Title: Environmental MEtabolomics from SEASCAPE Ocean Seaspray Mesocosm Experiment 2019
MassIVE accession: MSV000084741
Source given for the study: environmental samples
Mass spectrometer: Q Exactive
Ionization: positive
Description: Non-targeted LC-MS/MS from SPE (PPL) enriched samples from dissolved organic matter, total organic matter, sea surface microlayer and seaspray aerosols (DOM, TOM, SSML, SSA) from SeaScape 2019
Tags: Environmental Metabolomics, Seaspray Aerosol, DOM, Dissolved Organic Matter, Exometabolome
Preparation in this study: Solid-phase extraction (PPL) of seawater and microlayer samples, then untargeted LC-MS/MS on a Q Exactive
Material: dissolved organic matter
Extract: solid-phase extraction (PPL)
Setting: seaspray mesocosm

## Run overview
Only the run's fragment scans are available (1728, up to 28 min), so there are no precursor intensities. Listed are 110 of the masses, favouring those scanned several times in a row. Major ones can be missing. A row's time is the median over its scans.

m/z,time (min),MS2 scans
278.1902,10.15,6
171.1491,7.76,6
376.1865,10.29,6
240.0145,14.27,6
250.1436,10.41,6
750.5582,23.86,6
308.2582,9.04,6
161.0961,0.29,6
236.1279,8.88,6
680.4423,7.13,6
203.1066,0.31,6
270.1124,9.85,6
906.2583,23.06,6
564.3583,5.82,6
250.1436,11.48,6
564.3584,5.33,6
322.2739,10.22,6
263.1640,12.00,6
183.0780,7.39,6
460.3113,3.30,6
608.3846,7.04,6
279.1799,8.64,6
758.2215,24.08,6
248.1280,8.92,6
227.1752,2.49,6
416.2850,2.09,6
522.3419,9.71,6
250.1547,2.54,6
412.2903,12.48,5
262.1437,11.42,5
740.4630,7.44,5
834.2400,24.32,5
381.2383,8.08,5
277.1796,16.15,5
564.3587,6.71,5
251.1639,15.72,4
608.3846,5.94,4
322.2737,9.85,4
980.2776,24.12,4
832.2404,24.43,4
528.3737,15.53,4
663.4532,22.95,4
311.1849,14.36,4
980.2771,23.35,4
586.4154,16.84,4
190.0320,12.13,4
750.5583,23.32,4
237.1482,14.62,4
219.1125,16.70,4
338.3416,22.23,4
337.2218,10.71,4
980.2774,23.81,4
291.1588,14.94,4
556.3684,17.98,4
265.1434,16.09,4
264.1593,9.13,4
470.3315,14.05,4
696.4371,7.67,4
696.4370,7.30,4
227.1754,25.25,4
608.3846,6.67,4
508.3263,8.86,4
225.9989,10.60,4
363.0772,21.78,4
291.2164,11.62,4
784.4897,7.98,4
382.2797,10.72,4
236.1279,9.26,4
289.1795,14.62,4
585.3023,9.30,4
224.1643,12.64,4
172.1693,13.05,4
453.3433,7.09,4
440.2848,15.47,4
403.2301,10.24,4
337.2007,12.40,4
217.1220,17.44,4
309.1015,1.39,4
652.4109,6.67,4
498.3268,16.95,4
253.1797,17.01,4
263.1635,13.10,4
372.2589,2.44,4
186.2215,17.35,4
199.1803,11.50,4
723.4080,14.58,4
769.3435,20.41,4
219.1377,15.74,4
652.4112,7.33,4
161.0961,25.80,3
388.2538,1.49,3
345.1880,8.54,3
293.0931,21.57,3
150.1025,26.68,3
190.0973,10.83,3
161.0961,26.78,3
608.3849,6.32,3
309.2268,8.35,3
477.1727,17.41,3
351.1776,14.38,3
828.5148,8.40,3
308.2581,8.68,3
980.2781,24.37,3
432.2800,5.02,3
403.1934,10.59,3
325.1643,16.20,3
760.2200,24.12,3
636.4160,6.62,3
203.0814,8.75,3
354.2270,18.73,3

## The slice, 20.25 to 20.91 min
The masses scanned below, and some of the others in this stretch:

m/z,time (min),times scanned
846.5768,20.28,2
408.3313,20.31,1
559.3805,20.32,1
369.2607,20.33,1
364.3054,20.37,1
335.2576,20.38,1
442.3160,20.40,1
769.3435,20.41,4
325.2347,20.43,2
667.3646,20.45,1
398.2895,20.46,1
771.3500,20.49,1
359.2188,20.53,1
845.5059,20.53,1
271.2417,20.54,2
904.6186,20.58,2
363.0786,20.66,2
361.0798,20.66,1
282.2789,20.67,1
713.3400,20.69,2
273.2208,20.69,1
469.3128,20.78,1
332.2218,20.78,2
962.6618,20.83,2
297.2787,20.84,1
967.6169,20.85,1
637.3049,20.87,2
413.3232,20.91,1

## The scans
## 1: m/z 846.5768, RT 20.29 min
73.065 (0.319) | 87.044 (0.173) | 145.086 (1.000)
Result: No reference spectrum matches. Formula: undetermined. By mass alone: 145.086 C7H13O3+, 87.044 C4H7O2+, 73.065 C4H9O+.

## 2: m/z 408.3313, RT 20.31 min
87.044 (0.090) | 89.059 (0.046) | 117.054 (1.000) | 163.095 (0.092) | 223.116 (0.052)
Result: Ion formula probably C21H46NO6+.
Chance of each structure for C21H42O6 [M+NH4]+: 3-[2-[2-(2-dodecoxyethoxy)ethoxy]ethoxy]propanoic acid, CCCCCCCCCCCCOCCOCCOCCOCCC(=O)O (16%); other (84%)
Annotated peaks: 87.044 C4H7O2+; 117.054 C5H9O3+; 163.095 C7H15O4+; 223.116 C9H19O6+

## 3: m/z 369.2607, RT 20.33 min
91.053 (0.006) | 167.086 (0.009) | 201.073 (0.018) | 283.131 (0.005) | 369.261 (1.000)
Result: C19H38NaO5+; most likely C19H38O5 as [M+Na]+. No structure assigned. Another ion of the same compound would help confirm this.
Annotated peaks: 91.053 C7H7+; 201.073 C7H14NaO5+; 369.261 C19H38NaO5+ precursor

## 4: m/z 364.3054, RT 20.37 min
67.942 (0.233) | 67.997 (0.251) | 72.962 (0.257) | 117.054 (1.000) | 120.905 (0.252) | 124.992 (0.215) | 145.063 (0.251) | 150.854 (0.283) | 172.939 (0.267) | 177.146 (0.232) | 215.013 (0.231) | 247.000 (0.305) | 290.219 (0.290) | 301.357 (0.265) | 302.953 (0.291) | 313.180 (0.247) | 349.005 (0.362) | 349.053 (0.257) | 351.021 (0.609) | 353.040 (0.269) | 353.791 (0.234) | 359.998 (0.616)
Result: Appears at about the same time as scan 3, and the two masses fit one molecule, C19H38O5, as [M+Na]+ there and [M+NH4]+ here. So this ion is probably C19H42NO5+.

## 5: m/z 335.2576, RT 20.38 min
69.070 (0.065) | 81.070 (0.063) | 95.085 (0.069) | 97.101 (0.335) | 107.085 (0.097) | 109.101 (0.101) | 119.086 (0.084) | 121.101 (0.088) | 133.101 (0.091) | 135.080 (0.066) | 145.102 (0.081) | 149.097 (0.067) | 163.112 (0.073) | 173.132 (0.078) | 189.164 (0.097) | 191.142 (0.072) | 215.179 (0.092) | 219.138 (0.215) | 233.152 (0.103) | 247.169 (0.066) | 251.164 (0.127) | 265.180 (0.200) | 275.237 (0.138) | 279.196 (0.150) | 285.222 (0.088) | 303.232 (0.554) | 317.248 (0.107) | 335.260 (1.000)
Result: Ion formula C21H35O3+; adduct and structure open.
Annotated peaks: 69.070 C5H9+; 81.070 C6H9+; 95.085 C7H11+; 97.101 C7H13+; 107.085 C8H11+; 109.101 C8H13+; 119.086 C9H11+; 121.101 C9H13+; 133.101 C10H13+; 135.080 C9H11O+; 145.102 C11H13+; 149.097 C10H13O+; 163.112 C11H15O+; 173.132 C13H17+; 189.164 C14H21+; 191.142 C13H19O+; 215.179 C16H23+; 219.138 C14H19O2+; 233.152 C15H21O2+; 247.169 C16H23O2+ (C5H12O lost); 251.164 C15H23O3+ (C6H12 lost); 265.180 C16H25O3+ (C5H10 lost); 275.237 C19H31O+ (C2H4O2 lost); 303.232 C20H31O2+ (CH4O lost); 317.248 C21H33O2+ (H2O lost); 335.260 C21H35O3+ precursor

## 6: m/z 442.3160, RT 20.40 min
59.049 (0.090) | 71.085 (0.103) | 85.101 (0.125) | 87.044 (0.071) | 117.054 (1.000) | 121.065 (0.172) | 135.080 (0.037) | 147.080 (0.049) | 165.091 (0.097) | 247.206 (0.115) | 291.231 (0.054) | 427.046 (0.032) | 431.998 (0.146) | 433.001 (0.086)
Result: [M+NH4]+ of C24H40O6; a weak lead is CCCCCCCCCc1ccc(OCCOCCOCCOCC(=O)OC)cc1 or something close to it. Class: Phenol ethers.
Chance of each structure for C24H40O6 [M+NH4]+: CCCCCCCCCc1ccc(OCCOCCOCCOCC(=O)OC)cc1 (43%); CCCCCCC(C)(C)c1ccc(OCCOCCOCCOCC(=O)OC)cc1 (in silico) (4%); other (53%)
Annotated peaks: 59.049 C3H7O+; 71.085 C5H11+; 85.101 C6H13+; 87.044 C4H7O2+; 117.054 C5H9O3+; 121.065 C8H9O+; 147.080 C10H11O+; 165.091 C10H13O2+; 247.206 C17H27O+; 291.231 C19H31O2+

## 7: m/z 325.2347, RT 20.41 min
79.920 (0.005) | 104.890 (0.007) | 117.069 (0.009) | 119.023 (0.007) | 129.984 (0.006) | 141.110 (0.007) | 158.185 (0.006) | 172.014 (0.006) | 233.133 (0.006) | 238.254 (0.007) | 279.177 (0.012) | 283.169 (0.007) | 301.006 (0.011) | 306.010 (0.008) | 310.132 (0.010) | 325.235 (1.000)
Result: Ion formula probably C17H34NaO4+. This scan alone may not settle the call.

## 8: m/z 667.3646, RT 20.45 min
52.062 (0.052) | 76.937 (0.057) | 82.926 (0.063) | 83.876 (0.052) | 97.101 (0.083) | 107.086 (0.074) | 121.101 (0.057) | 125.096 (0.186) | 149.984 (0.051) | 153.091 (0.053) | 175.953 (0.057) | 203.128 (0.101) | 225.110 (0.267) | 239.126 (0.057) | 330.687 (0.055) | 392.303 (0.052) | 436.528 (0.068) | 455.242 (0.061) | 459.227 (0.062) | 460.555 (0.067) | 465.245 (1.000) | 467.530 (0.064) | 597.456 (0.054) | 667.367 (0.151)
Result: C33H56NaO12+; most likely C33H56O12 as [M+Na]+. No structure assigned.
Chance of each structure for C33H56O12 [M+Na]+: COC(=O)CCCCCCCC(=O)OCC(COC(=O)CCCCCCCC(=O)OC)OC(=O)CCCCCCCC(=O)OC (in silico) (20%); other (80%)
Annotated peaks: 97.101 C7H13+; 107.086 C8H11+; 121.101 C9H13+; 125.096 C8H13O+; 153.091 C9H13O2+; 203.128 C10H19O4+; 225.110 C10H18NaO4+; 239.126 C11H20NaO4+; 465.245 C23H38NaO8+; 667.367 C33H56NaO12+ precursor

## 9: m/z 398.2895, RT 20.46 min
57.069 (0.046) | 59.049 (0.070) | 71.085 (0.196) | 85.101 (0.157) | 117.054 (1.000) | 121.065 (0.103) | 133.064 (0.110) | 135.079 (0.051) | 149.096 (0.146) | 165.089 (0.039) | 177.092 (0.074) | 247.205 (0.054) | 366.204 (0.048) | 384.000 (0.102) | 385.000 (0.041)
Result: C22H40NO5+; most likely C22H36O5 as [M+NH4]+. No structure assigned.
Annotated peaks: 57.069 C4H9+; 59.049 C3H7O+; 71.085 C5H11+; 85.101 C6H13+; 117.054 C5H9O3+; 121.065 C8H9O+; 133.064 C9H9O+; 149.096 C10H13O+; 247.205 C17H27O+

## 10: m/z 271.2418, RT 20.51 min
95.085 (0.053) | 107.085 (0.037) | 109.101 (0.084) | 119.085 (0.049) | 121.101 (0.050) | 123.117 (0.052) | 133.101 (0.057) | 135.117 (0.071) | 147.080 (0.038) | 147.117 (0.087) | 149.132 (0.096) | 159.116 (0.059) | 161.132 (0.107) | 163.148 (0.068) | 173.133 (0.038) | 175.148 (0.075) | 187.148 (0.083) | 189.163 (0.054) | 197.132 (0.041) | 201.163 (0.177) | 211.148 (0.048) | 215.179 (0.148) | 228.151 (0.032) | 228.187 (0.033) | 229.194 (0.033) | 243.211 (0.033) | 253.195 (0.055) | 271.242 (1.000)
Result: Ion formula C20H31+; adduct and structure open.
Annotated peaks: 95.085 C7H11+; 107.085 C8H11+; 109.101 C8H13+; 119.085 C9H11+; 121.101 C9H13+; 123.117 C9H15+; 133.101 C10H13+; 135.117 C10H15+; 147.117 C11H15+; 149.132 C11H17+; 159.116 C12H15+; 161.132 C12H17+; 163.148 C12H19+; 173.133 C13H17+ (C7H14 lost); 175.148 C13H19+ (C7H12 lost); 187.148 C14H19+ (C6H12 lost); 189.163 C14H21+ (C6H10 lost); 201.163 C15H21+ (C5H10 lost); 215.179 C16H23+ (C4H8 lost); 228.187 C17H24+•; 229.194 C17H25+ (C3H6 lost); 243.211 C18H27+ (C2H4 lost); 271.242 C20H31+ precursor

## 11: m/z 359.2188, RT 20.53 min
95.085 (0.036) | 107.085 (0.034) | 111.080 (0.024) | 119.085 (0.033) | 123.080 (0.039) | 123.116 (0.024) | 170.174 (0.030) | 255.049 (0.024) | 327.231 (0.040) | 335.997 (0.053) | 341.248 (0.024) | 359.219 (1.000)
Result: Ion formula probably C20H32NaO4+.
Annotated peaks: 95.085 C7H11+; 107.085 C8H11+; 111.080 C7H11O+; 119.085 C9H11+; 123.080 C8H11O+; 123.116 C9H15+; 359.219 C20H32NaO4+ precursor

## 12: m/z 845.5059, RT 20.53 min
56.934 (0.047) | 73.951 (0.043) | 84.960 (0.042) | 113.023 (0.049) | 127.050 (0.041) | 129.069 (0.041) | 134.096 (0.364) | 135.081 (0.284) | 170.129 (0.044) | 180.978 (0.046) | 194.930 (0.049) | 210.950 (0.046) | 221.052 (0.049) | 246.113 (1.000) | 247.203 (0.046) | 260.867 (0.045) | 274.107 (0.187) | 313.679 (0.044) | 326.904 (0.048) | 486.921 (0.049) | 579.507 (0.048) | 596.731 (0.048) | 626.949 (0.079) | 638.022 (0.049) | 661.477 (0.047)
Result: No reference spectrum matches. Formula: undetermined. By mass alone: 135.081 C9H11O+, 134.096 C9H12N+.

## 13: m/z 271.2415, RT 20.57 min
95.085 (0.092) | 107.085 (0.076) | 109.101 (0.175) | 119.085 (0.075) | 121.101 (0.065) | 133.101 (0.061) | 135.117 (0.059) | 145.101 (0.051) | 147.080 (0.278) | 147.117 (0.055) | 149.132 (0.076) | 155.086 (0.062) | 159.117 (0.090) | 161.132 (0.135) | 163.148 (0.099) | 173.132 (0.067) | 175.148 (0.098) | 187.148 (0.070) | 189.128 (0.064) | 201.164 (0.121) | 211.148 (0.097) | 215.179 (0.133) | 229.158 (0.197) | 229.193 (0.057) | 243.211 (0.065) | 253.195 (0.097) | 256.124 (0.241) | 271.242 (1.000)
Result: Ion formula C20H31+; adduct and structure open.
Annotated peaks: 95.085 C7H11+; 107.085 C8H11+; 109.101 C8H13+; 119.085 C9H11+; 121.101 C9H13+; 133.101 C10H13+; 135.117 C10H15+; 145.101 C11H13+; 147.117 C11H15+; 149.132 C11H17+; 159.117 C12H15+; 161.132 C12H17+; 163.148 C12H19+; 173.132 C13H17+ (C7H14 lost); 175.148 C13H19+ (C7H12 lost); 187.148 C14H19+ (C6H12 lost); 201.164 C15H21+ (C5H10 lost); 215.179 C16H23+ (C4H8 lost); 243.211 C18H27+ (C2H4 lost); 271.242 C20H31+ precursor

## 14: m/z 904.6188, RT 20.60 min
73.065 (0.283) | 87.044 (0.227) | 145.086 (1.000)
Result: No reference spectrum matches. Formula: undetermined. By mass alone: 145.086 C7H13O3+, 87.044 C4H7O2+, 73.065 C4H9O+.

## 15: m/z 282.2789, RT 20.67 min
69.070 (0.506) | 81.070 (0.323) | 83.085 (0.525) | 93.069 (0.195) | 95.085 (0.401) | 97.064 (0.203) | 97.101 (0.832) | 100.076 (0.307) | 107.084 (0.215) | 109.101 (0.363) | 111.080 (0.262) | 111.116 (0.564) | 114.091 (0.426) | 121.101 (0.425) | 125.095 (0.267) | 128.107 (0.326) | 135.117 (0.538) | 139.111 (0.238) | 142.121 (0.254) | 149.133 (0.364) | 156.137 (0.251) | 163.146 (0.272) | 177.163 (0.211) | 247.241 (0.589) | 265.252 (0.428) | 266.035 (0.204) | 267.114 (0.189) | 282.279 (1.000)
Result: A weak lead: FA 18:1 amide, C18H35NO, [M+H]+.
Annotated peaks: 69.070 C5H9+; 81.070 C6H9+; 83.085 C6H11+; 93.069 C7H9+; 95.085 C7H11+; 97.064 C6H9O+; 97.101 C7H13+; 100.076 C5H10NO+; 109.101 C8H13+; 111.080 C7H11O+; 111.116 C8H15+; 114.091 C6H12NO+; 121.101 C9H13+; 125.095 C8H13O+; 128.107 C7H14NO+; 135.117 C10H15+; 139.111 C9H15O+; 149.133 C11H17+; 156.137 C9H18NO+; 247.241 C18H31+ (H2O + NH3 lost); 265.252 C18H33O+ (NH3 lost); 282.279 C18H36NO+ precursor

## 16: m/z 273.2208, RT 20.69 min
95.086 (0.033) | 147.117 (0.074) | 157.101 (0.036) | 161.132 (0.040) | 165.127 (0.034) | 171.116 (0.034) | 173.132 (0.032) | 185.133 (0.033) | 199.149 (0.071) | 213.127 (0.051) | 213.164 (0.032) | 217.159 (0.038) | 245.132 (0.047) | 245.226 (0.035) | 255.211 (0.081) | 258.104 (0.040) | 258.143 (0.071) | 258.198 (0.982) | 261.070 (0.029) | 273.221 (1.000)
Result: Ion formula C19H29O+; adduct and structure open.
Annotated peaks: 147.117 C11H15+; 161.132 C12H17+; 199.149 C15H19+ (C4H10O lost); 255.211 C19H27+ (H2O lost); 258.198 C18H26O+•; 273.221 C19H29O+ precursor

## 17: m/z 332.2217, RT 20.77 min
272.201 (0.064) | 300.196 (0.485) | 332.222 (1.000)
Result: Ion formula C20H30NO3+; adduct and structure open.
Annotated peaks: 272.201 C18H26NO+ (C2H4O2 lost); 300.196 C19H26NO2+ (CH4O lost); 332.222 C20H30NO3+ precursor

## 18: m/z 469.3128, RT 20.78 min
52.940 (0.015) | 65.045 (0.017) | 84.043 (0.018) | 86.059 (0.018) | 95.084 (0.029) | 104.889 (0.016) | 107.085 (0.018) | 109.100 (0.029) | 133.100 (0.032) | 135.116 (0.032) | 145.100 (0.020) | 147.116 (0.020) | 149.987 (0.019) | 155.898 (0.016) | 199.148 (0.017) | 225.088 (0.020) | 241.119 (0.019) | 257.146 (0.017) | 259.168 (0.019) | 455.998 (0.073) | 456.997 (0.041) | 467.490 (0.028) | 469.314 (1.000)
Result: Ion formula probably C24H46NaO7+. Another ion of the same compound would help confirm this.

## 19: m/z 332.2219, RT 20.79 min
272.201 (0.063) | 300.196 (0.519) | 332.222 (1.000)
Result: Ion formula C20H30NO3+; adduct and structure open.
Annotated peaks: 272.201 C18H26NO+ (C2H4O2 lost); 300.196 C19H26NO2+ (CH4O lost); 332.222 C20H30NO3+ precursor

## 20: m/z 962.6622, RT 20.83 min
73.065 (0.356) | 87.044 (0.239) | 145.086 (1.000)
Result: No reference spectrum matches. Formula: undetermined. By mass alone: 145.086 C7H13O3+, 87.044 C4H7O2+, 73.065 C4H9O+.

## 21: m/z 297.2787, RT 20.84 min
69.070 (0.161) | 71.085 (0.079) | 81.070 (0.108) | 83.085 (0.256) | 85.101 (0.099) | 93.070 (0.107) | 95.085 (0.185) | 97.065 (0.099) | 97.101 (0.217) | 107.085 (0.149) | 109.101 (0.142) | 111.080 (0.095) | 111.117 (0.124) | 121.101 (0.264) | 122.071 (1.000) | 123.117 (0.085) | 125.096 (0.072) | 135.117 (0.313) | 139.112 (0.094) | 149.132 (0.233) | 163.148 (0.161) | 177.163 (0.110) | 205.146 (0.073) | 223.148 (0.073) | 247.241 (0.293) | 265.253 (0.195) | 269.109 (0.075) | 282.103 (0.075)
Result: Ion formula C19H37O2+; adduct and structure open.
Annotated peaks: 69.070 C5H9+; 71.085 C5H11+; 81.070 C6H9+; 83.085 C6H11+; 85.101 C6H13+; 93.070 C7H9+; 95.085 C7H11+; 97.065 C6H9O+; 97.101 C7H13+; 107.085 C8H11+; 109.101 C8H13+; 111.080 C7H11O+; 111.117 C8H15+; 121.101 C9H13+; 123.117 C9H15+; 125.096 C8H13O+; 135.117 C10H15+; 139.112 C9H15O+; 149.132 C11H17+; 163.148 C12H19+; 247.241 C18H31+

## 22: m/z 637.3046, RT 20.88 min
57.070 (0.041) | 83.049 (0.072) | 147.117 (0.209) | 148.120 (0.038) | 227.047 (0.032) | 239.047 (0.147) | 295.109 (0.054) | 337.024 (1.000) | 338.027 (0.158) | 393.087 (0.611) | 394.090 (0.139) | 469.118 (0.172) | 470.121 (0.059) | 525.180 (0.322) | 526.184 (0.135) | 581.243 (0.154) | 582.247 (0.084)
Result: C33H51O8P2+; most likely C33H50O8P2 as [M+H]+. No structure assigned. Class: Organic phosphoric acids and derivatives.
Chance of each structure for C33H50O8P2 [M+H]+: CC(C)(C)c1ccc(OP2(=O)OCC3(CO2)COP(=O)(Oc2ccc(C(C)(C)C)cc2C(C)(C)C)OC3)c(C(C)(C)C)c1 (48%); other (52%)
Annotated peaks: 57.070 C4H9+; 83.049 C5H7O+; 147.117 C11H15+; 239.047 C11H12O4P+; 295.109 C15H20O4P+; 337.024 C11H15O8P2+; 393.087 C15H23O8P2+; 469.118 C21H27O8P2+; 525.180 C25H35O8P2+; 581.243 C29H43O8P2+ (C4H8 lost)

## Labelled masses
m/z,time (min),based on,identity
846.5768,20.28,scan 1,unknown
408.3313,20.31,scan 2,tentatively C21H46NO6+
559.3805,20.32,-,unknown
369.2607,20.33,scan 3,probably C19H38O5 [M+Na]+
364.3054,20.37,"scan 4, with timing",probably [M+NH4]+ of the molecule that gives 369.2607 (C19H38O5)
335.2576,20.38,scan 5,C21H35O3+
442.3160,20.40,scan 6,"tentatively CCCCCCCCCc1ccc(OCCOCCOCCOCC(=O)OC)cc1 or an isomer, C24H40O6 [M+NH4]+, usually a lab contaminant"
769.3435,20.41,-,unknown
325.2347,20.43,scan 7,tentatively C17H34NaO4+
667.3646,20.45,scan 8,probably C33H56O12 [M+Na]+
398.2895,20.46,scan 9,probably C22H36O5 [M+NH4]+
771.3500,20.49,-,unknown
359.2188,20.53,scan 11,tentatively C20H32NaO4+
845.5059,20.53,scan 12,unknown
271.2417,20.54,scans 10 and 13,C20H31+
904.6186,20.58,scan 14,unknown
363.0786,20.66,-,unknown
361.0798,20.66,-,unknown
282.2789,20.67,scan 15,"tentatively FA 18:1 amide, C18H35NO [M+H]+, usually a lab contaminant"
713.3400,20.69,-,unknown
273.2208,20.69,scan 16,C19H29O+
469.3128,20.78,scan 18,tentatively C24H46NaO7+
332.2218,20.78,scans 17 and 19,C20H30NO3+
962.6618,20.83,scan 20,unknown
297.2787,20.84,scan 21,C19H37O2+
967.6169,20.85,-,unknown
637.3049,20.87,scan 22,probably C33H50O8P2 [M+H]+
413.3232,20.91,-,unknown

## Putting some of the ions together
- At 20.33 min, 2 masses probably come from one molecule, C19H38O5: 369.2607 [M+Na]+ and 364.3054 [M+NH4]+.